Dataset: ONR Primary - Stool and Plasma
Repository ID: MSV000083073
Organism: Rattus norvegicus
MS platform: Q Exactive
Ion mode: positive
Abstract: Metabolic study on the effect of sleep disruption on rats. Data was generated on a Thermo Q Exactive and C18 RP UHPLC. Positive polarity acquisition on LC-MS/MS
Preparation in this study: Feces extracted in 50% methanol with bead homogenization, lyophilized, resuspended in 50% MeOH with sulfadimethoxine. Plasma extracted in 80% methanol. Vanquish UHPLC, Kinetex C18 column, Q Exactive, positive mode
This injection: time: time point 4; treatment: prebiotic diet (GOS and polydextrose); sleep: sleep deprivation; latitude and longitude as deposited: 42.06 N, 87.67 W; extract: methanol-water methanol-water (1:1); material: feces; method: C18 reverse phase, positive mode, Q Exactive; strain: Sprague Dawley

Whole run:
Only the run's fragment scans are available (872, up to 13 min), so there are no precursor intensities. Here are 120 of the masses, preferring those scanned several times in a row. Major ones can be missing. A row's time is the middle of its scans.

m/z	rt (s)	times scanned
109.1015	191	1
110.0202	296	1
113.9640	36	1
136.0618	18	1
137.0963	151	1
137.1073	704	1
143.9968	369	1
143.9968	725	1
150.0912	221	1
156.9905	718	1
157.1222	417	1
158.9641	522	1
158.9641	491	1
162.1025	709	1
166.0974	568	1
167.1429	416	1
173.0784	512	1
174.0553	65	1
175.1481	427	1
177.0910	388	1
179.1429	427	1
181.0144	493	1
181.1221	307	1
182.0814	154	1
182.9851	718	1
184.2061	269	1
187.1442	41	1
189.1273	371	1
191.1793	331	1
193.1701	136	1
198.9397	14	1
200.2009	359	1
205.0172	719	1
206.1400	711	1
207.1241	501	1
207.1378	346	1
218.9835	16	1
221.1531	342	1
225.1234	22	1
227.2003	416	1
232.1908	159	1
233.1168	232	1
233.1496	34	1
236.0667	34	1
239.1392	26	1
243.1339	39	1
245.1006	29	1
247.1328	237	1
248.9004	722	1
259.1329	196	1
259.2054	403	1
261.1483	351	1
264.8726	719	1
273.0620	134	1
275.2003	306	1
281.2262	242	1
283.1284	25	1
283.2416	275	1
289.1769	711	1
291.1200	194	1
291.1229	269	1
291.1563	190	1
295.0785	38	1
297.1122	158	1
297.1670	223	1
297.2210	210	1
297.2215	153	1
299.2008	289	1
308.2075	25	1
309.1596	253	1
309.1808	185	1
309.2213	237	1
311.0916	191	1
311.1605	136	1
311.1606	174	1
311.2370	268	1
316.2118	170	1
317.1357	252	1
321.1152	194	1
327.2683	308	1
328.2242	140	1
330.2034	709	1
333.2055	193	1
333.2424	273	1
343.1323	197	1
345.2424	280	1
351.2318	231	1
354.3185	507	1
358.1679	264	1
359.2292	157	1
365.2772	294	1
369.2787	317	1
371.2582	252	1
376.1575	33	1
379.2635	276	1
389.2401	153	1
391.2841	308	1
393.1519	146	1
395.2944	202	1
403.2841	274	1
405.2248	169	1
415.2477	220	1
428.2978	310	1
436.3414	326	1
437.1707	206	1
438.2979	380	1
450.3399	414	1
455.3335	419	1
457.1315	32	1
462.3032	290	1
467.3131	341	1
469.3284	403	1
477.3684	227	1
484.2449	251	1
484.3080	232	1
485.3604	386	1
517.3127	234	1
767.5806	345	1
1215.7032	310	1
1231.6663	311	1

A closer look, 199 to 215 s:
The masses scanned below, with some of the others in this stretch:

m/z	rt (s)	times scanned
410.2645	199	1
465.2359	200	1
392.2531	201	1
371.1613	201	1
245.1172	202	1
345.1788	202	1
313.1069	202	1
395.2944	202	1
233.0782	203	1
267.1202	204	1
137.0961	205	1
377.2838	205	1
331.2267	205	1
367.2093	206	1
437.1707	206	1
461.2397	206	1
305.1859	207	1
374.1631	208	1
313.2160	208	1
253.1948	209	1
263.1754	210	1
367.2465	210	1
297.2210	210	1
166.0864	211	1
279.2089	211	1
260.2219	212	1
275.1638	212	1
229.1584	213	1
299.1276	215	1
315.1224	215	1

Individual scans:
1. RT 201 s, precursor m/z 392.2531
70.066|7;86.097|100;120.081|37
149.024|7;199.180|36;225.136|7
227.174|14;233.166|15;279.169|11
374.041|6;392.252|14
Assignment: Tentatively Leu-Leu-Phe, CC(C)CC(N)C(=O)NC(CC(C)C)C(=O)NC(Cc1ccccc1)C(=O)O or a related isomer (C21H33N3O4, [M+H]+). Estimated probability 0.52. Class: Polypeptides.
Ranked candidates for C21H33N3O4 [M+H]+: Leu-Leu-Phe, CC(C)CC(N)C(=O)NC(CC(C)C)C(=O)NC(Cc1ccccc1)C(=O)O 0.21; Ile-Leu-Phe, CCC(C)C(N)C(=O)NC(CC(C)C)C(=O)NC(Cc1ccccc1)C(=O)O 0.05; Leu-Ile-Phe, CCC(C)C(NC(=O)C(N)CC(C)C)C(=O)NC(Cc1ccccc1)C(=O)O 0.05; Ile-Ile-Phe, CCC(C)C(N)C(=O)NC(C(=O)NC(Cc1ccccc1)C(=O)O)C(C)CC 0.04; other 0.65
Peaks: m/z 392.252 C21H34N3O4+ (precursor); m/z 233.166 C14H21N2O+; m/z 199.180 C11H23N2O+; m/z 149.024 C8H5O3+; m/z 120.081 C8H10N+; m/z 86.097 C5H12N+; m/z 70.066 C4H8N+

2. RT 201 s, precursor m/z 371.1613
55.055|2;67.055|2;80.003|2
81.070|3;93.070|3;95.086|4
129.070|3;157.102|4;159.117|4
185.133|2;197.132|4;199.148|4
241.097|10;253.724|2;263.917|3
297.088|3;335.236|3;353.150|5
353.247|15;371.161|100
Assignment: Ion formula probably C20H28KO4+. Another ion of the same compound would help confirm this.

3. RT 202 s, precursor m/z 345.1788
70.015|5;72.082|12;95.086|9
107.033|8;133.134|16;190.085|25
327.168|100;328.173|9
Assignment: Small ions: 133.134 C6H17N2O+, 95.086 C7H11+.

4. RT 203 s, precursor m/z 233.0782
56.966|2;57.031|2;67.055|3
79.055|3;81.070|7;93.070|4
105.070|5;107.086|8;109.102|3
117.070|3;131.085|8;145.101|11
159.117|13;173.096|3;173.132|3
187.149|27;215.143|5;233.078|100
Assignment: Ion C11H14NaO4+, likely [M+Na]+ of C11H14O4; structure open. Estimated probability 0.84.
Ranked candidates for C11H14O4 [M+Na]+: COc1ccc(CCC(=O)O)cc1OC 0.13; other 0.87
Peaks: m/z 233.078 C11H14NaO4+ (precursor); m/z 131.085 C10H11+; m/z 117.070 C9H9+; m/z 109.102 C8H13+; m/z 107.086 C8H11+; m/z 105.070 C8H9+; m/z 93.070 C7H9+; m/z 81.070 C6H9+; m/z 79.055 C6H7+; m/z 67.055 C5H7+

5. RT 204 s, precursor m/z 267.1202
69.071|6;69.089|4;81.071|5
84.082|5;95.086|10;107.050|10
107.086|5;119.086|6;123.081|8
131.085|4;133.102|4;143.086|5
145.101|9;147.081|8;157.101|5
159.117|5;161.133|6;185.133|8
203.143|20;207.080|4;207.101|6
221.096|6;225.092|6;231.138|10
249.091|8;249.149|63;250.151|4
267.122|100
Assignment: Ion formula probably C12H20NaO5+. The call may need more than this one scan.

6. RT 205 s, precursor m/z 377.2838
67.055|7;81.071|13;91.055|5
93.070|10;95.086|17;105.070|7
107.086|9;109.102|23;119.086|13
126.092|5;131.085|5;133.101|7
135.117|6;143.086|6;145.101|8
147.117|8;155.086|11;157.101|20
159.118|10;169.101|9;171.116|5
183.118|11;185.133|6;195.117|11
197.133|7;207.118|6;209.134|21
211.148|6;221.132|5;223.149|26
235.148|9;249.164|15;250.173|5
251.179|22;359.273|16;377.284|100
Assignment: Ion C27H37O+, likely [M+H-2H2O]+ of C27H40O3; structure open. Estimated probability 0.71. Class: Steroids and steroid derivatives.
Ranked candidates for C27H40O3 [M+H-2H2O]+: Calcipotriol, C=C1C(=CC=C2CCCC3(C)C2CCC3C(C)C=CC(O)C2CC2)CC(O)CC1O 0.37; CC(C=CC(O)C1CC1)C1CCC2C3=CC=C4CC(O)CC(O)C4(C)C3CCC21C 0.16; other 0.47
Peaks: m/z 377.284 C27H37O+ (precursor); m/z 251.179 C19H23+; m/z 250.173 C19H22+•; m/z 249.164 C19H21+; m/z 235.148 C18H19+; m/z 223.149 C17H19+; m/z 211.148 C16H19+; m/z 209.134 C16H17+; m/z 207.118 C16H15+; m/z 197.133 C15H17+; m/z 195.117 C15H15+; m/z 185.133 C14H17+; m/z 183.118 C14H15+; m/z 169.101 C13H13+; m/z 159.118 C12H15+; m/z 157.101 C12H13+; m/z 155.086 C12H11+; m/z 147.117 C11H15+; m/z 145.101 C11H13+; m/z 143.086 C11H11+; m/z 135.117 C10H15+; m/z 133.101 C10H13+; m/z 131.085 C10H11+; m/z 119.086 C9H11+; m/z 109.102 C8H13+; m/z 107.086 C8H11+; m/z 105.070 C8H9+; m/z 95.086 C7H11+; m/z 93.070 C7H9+; m/z 81.071 C6H9+; m/z 67.055 C5H7+

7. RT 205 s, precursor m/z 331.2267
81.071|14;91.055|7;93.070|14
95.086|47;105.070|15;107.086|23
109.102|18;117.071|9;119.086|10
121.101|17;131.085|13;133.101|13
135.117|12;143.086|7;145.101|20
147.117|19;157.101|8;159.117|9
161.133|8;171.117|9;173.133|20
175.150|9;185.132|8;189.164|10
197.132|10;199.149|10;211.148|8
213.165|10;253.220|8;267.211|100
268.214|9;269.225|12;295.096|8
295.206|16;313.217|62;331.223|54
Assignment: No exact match. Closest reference: Gitoxigenin, CC12CCC(O)CC1CCC1C2CCC2(C)C(C3=CC(=O)OC3)C(O)CC12O ([M+H-H2O]+ 373.2373), shifted by -42.0106 (-C2H2O). (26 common, 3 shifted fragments) That gives C21H31O3+. The scaffold is a hypothesis.
Peaks: m/z 313.217 C21H29O2+ (H2O lost); m/z 295.206 C21H27O+ (2 H2O lost); m/z 267.211 C20H27+ (CH2O2 + H2O lost); m/z 211.148 C16H19+; m/z 199.149 C15H19+; m/z 197.132 C15H17+; m/z 173.133 C13H17+; m/z 171.117 C13H15+; m/z 161.133 C12H17+; m/z 159.117 C12H15+; m/z 157.101 C12H13+; m/z 147.117 C11H15+; m/z 145.101 C11H13+; m/z 143.086 C11H11+; m/z 135.117 C10H15+; m/z 133.101 C10H13+; m/z 131.085 C10H11+; m/z 121.101 C9H13+; m/z 119.086 C9H11+; m/z 117.071 C9H9+; m/z 109.102 C8H13+; m/z 107.086 C8H11+; m/z 105.070 C8H9+; m/z 95.086 C7H11+; m/z 93.070 C7H9+; m/z 91.055 C7H7+; m/z 81.071 C6H9+

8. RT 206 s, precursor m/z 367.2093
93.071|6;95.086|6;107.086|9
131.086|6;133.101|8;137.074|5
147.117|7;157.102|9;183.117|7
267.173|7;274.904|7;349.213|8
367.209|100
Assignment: Ion formula probably C18H32NaO6+. This scan alone may not settle the call. Estimated probability 0.72.
Peaks: m/z 367.209 C18H32NaO6+ (precursor); m/z 183.117 C14H15+; m/z 157.102 C12H13+; m/z 147.117 C11H15+; m/z 133.101 C10H13+; m/z 131.086 C10H11+; m/z 107.086 C8H11+; m/z 95.086 C7H11+; m/z 93.071 C7H9+

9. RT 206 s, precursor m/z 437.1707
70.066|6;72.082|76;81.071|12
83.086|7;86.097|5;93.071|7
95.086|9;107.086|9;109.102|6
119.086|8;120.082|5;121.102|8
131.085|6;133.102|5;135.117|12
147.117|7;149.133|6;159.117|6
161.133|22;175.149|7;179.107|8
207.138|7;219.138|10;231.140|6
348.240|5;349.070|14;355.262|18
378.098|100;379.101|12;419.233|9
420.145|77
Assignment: Ion formula probably C24H25N2O6+. Estimated probability 0.82.
Peaks: m/z 420.145 C24H22NO6+ (NH3 lost); m/z 378.098 C21H16NO6+ (C3H9N lost); m/z 219.138 C14H19O2+; m/z 207.138 C13H19O2+; m/z 179.107 C11H15O2+; m/z 175.149 C13H19+; m/z 161.133 C12H17+; m/z 159.117 C12H15+; m/z 149.133 C11H17+; m/z 147.117 C11H15+; m/z 135.117 C10H15+; m/z 133.102 C10H13+; m/z 131.085 C10H11+; m/z 121.102 C9H13+; m/z 120.082 C8H10N+; m/z 119.086 C9H11+; m/z 109.102 C8H13+; m/z 107.086 C8H11+; m/z 95.086 C7H11+; m/z 93.071 C7H9+; m/z 86.097 C5H12N+; m/z 83.086 C6H11+; m/z 81.071 C6H9+; m/z 72.082 C4H10N+; m/z 70.066 C4H8N+

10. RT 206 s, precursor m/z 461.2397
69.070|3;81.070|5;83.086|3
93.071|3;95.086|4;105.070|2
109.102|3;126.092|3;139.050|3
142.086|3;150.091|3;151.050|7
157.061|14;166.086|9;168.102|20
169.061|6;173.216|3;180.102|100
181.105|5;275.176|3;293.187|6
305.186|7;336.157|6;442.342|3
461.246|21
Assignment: Ion formula probably C23H33N4O6+. Another ion of the same compound would help confirm this. Estimated probability 0.51.
Peaks: m/z 461.246 C23H33N4O6+ (precursor); m/z 336.157 C16H22N3O5+; m/z 305.186 C17H25N2O3+; m/z 293.187 C16H25N2O3+; m/z 180.102 C10H14NO2+; m/z 169.061 C7H9N2O3+; m/z 168.102 C9H14NO2+; m/z 166.086 C9H12NO2+; m/z 157.061 C6H9N2O3+; m/z 151.050 C7H7N2O2+; m/z 81.070 C6H9+

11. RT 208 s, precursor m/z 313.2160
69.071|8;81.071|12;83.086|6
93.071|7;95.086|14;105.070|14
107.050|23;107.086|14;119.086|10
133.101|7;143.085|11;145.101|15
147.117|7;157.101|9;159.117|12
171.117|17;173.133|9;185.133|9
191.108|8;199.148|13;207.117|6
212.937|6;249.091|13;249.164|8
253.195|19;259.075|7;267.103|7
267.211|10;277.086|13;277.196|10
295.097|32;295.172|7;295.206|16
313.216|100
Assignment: Composition C21H29O2+; not identified further. Estimated probability 1.00.
Ranked candidates: Alfadolone, CC12CC(=O)C3C(CCC4CC(O)CCC43C)C1CCC2C(=O)CO as [M+H-2H2O]+ 0.08; Bezisterim, C#CC1(O)CCC2C3C(O)C=C4CC(O)CCC4(C)C3CCC21C as [M+H-H2O]+ 0.08; Dehydroepiandrosterone acetate, CC(=O)OC1CCC2(C)C(=CCC3C4CCC(=O)C4(C)CCC32)C1 as [M+H-H2O]+ 0.06; 11alpha,12alpha-Epoxy-5beta-pregnane-3,20-dione, CC(=O)C1CCC2C3CCC4CC(=O)CCC4(C)C3C3OC3C12C as [M+H-H2O]+ 0.05; CC12CCC3C(CCC4CC(CC(=O)O)=CCC43C)C1CCC2=O as [M+H-H2O]+ 0.04; other 0.69
Peaks: m/z 313.216 C21H29O2+ (precursor); m/z 295.206 C21H27O+ (H2O lost); m/z 277.196 C21H25+ (2 H2O lost); m/z 267.211 C20H27+ (CH2O2 lost); m/z 253.195 C19H25+ (C2H4O2 lost); m/z 249.164 C19H21+; m/z 199.148 C15H19+; m/z 185.133 C14H17+; m/z 173.133 C13H17+; m/z 171.117 C13H15+; m/z 159.117 C12H15+; m/z 157.101 C12H13+; m/z 147.117 C11H15+; m/z 145.101 C11H13+; m/z 143.085 C11H11+; m/z 133.101 C10H13+; m/z 119.086 C9H11+; m/z 107.086 C8H11+; m/z 107.050 C7H7O+; m/z 105.070 C8H9+; m/z 95.086 C7H11+; m/z 93.071 C7H9+; m/z 83.086 C6H11+; m/z 81.071 C6H9+; m/z 69.071 C5H9+

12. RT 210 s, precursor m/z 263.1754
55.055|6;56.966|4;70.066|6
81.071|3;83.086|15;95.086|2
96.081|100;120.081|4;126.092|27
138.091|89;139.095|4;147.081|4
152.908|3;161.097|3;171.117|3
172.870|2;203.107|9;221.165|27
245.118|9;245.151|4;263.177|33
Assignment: Ion formula probably C15H23N2O2+. Estimated probability 0.58.
Peaks: m/z 263.177 C15H23N2O2+ (precursor); m/z 221.165 C13H21N2O+ (C2H2O lost); m/z 203.107 C13H15O2+ (C2H8N2 lost); m/z 138.091 C8H12NO+; m/z 126.092 C7H12NO+; m/z 120.081 C8H10N+; m/z 96.081 C6H10N+; m/z 83.086 C6H11+; m/z 70.066 C4H8N+; m/z 55.055 C4H7+

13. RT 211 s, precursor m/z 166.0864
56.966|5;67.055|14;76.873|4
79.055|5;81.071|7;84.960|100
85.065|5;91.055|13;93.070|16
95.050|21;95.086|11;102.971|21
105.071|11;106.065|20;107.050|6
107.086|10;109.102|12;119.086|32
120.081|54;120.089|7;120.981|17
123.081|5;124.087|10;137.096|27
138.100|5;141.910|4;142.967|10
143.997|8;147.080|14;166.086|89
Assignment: Ion C9H12NO2+, likely [M+H]+ of C9H11NO2; structure open.

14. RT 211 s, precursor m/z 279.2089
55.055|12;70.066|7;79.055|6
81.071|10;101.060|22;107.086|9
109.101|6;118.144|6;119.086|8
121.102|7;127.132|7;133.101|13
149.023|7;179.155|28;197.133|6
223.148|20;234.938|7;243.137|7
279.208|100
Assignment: Precursor loses C4H8 to 223.148. Small ions: 133.101 C10H13+, 119.086 C9H11+, 109.101 C8H13+, 107.086 C8H11+, 101.060 C5H9O2+, 79.055 C6H7+.

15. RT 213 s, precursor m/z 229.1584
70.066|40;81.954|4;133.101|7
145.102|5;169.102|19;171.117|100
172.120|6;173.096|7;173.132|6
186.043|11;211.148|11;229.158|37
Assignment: Precursor loses H2O to 211.148. Small ions: 171.117 C13H15+, 169.102 C13H13+, 145.102 C11H13+, 133.101 C10H13+.

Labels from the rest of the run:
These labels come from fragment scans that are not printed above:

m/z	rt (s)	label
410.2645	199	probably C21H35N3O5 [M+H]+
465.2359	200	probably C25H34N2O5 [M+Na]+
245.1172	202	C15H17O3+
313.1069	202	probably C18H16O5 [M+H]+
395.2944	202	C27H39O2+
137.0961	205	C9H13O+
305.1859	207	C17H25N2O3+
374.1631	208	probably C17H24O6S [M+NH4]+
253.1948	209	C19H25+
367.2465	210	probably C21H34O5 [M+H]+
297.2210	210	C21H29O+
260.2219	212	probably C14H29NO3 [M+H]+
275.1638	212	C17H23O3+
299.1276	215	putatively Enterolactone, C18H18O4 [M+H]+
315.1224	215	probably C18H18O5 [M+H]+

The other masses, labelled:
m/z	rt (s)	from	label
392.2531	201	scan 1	tentatively Leu-Leu-Phe or an isomer, C21H33N3O4 [M+H]+
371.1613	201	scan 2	tentatively C20H28KO4+
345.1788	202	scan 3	no label
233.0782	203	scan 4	probably C11H14O4 [M+Na]+
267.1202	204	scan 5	tentatively C12H20NaO5+
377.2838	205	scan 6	probably C27H40O3 [M+H-2H2O]+
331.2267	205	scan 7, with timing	probably [M+H-2H2O]+ of the molecule that gives 367.2465 (C21H34O5)
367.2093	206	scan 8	tentatively C18H32NaO6+
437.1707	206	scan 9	tentatively C24H25N2O6+
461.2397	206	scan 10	tentatively C23H33N4O6+
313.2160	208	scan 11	C21H29O2+
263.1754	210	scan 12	tentatively C15H23N2O2+
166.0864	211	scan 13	probably C9H11NO2 [M+H]+
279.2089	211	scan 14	no label
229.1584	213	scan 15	no label

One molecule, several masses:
- At 210 s, 2 masses probably come from one molecule, C21H34O5: 367.2465 [M+H]+ and 331.2267 [M+H-2H2O]+.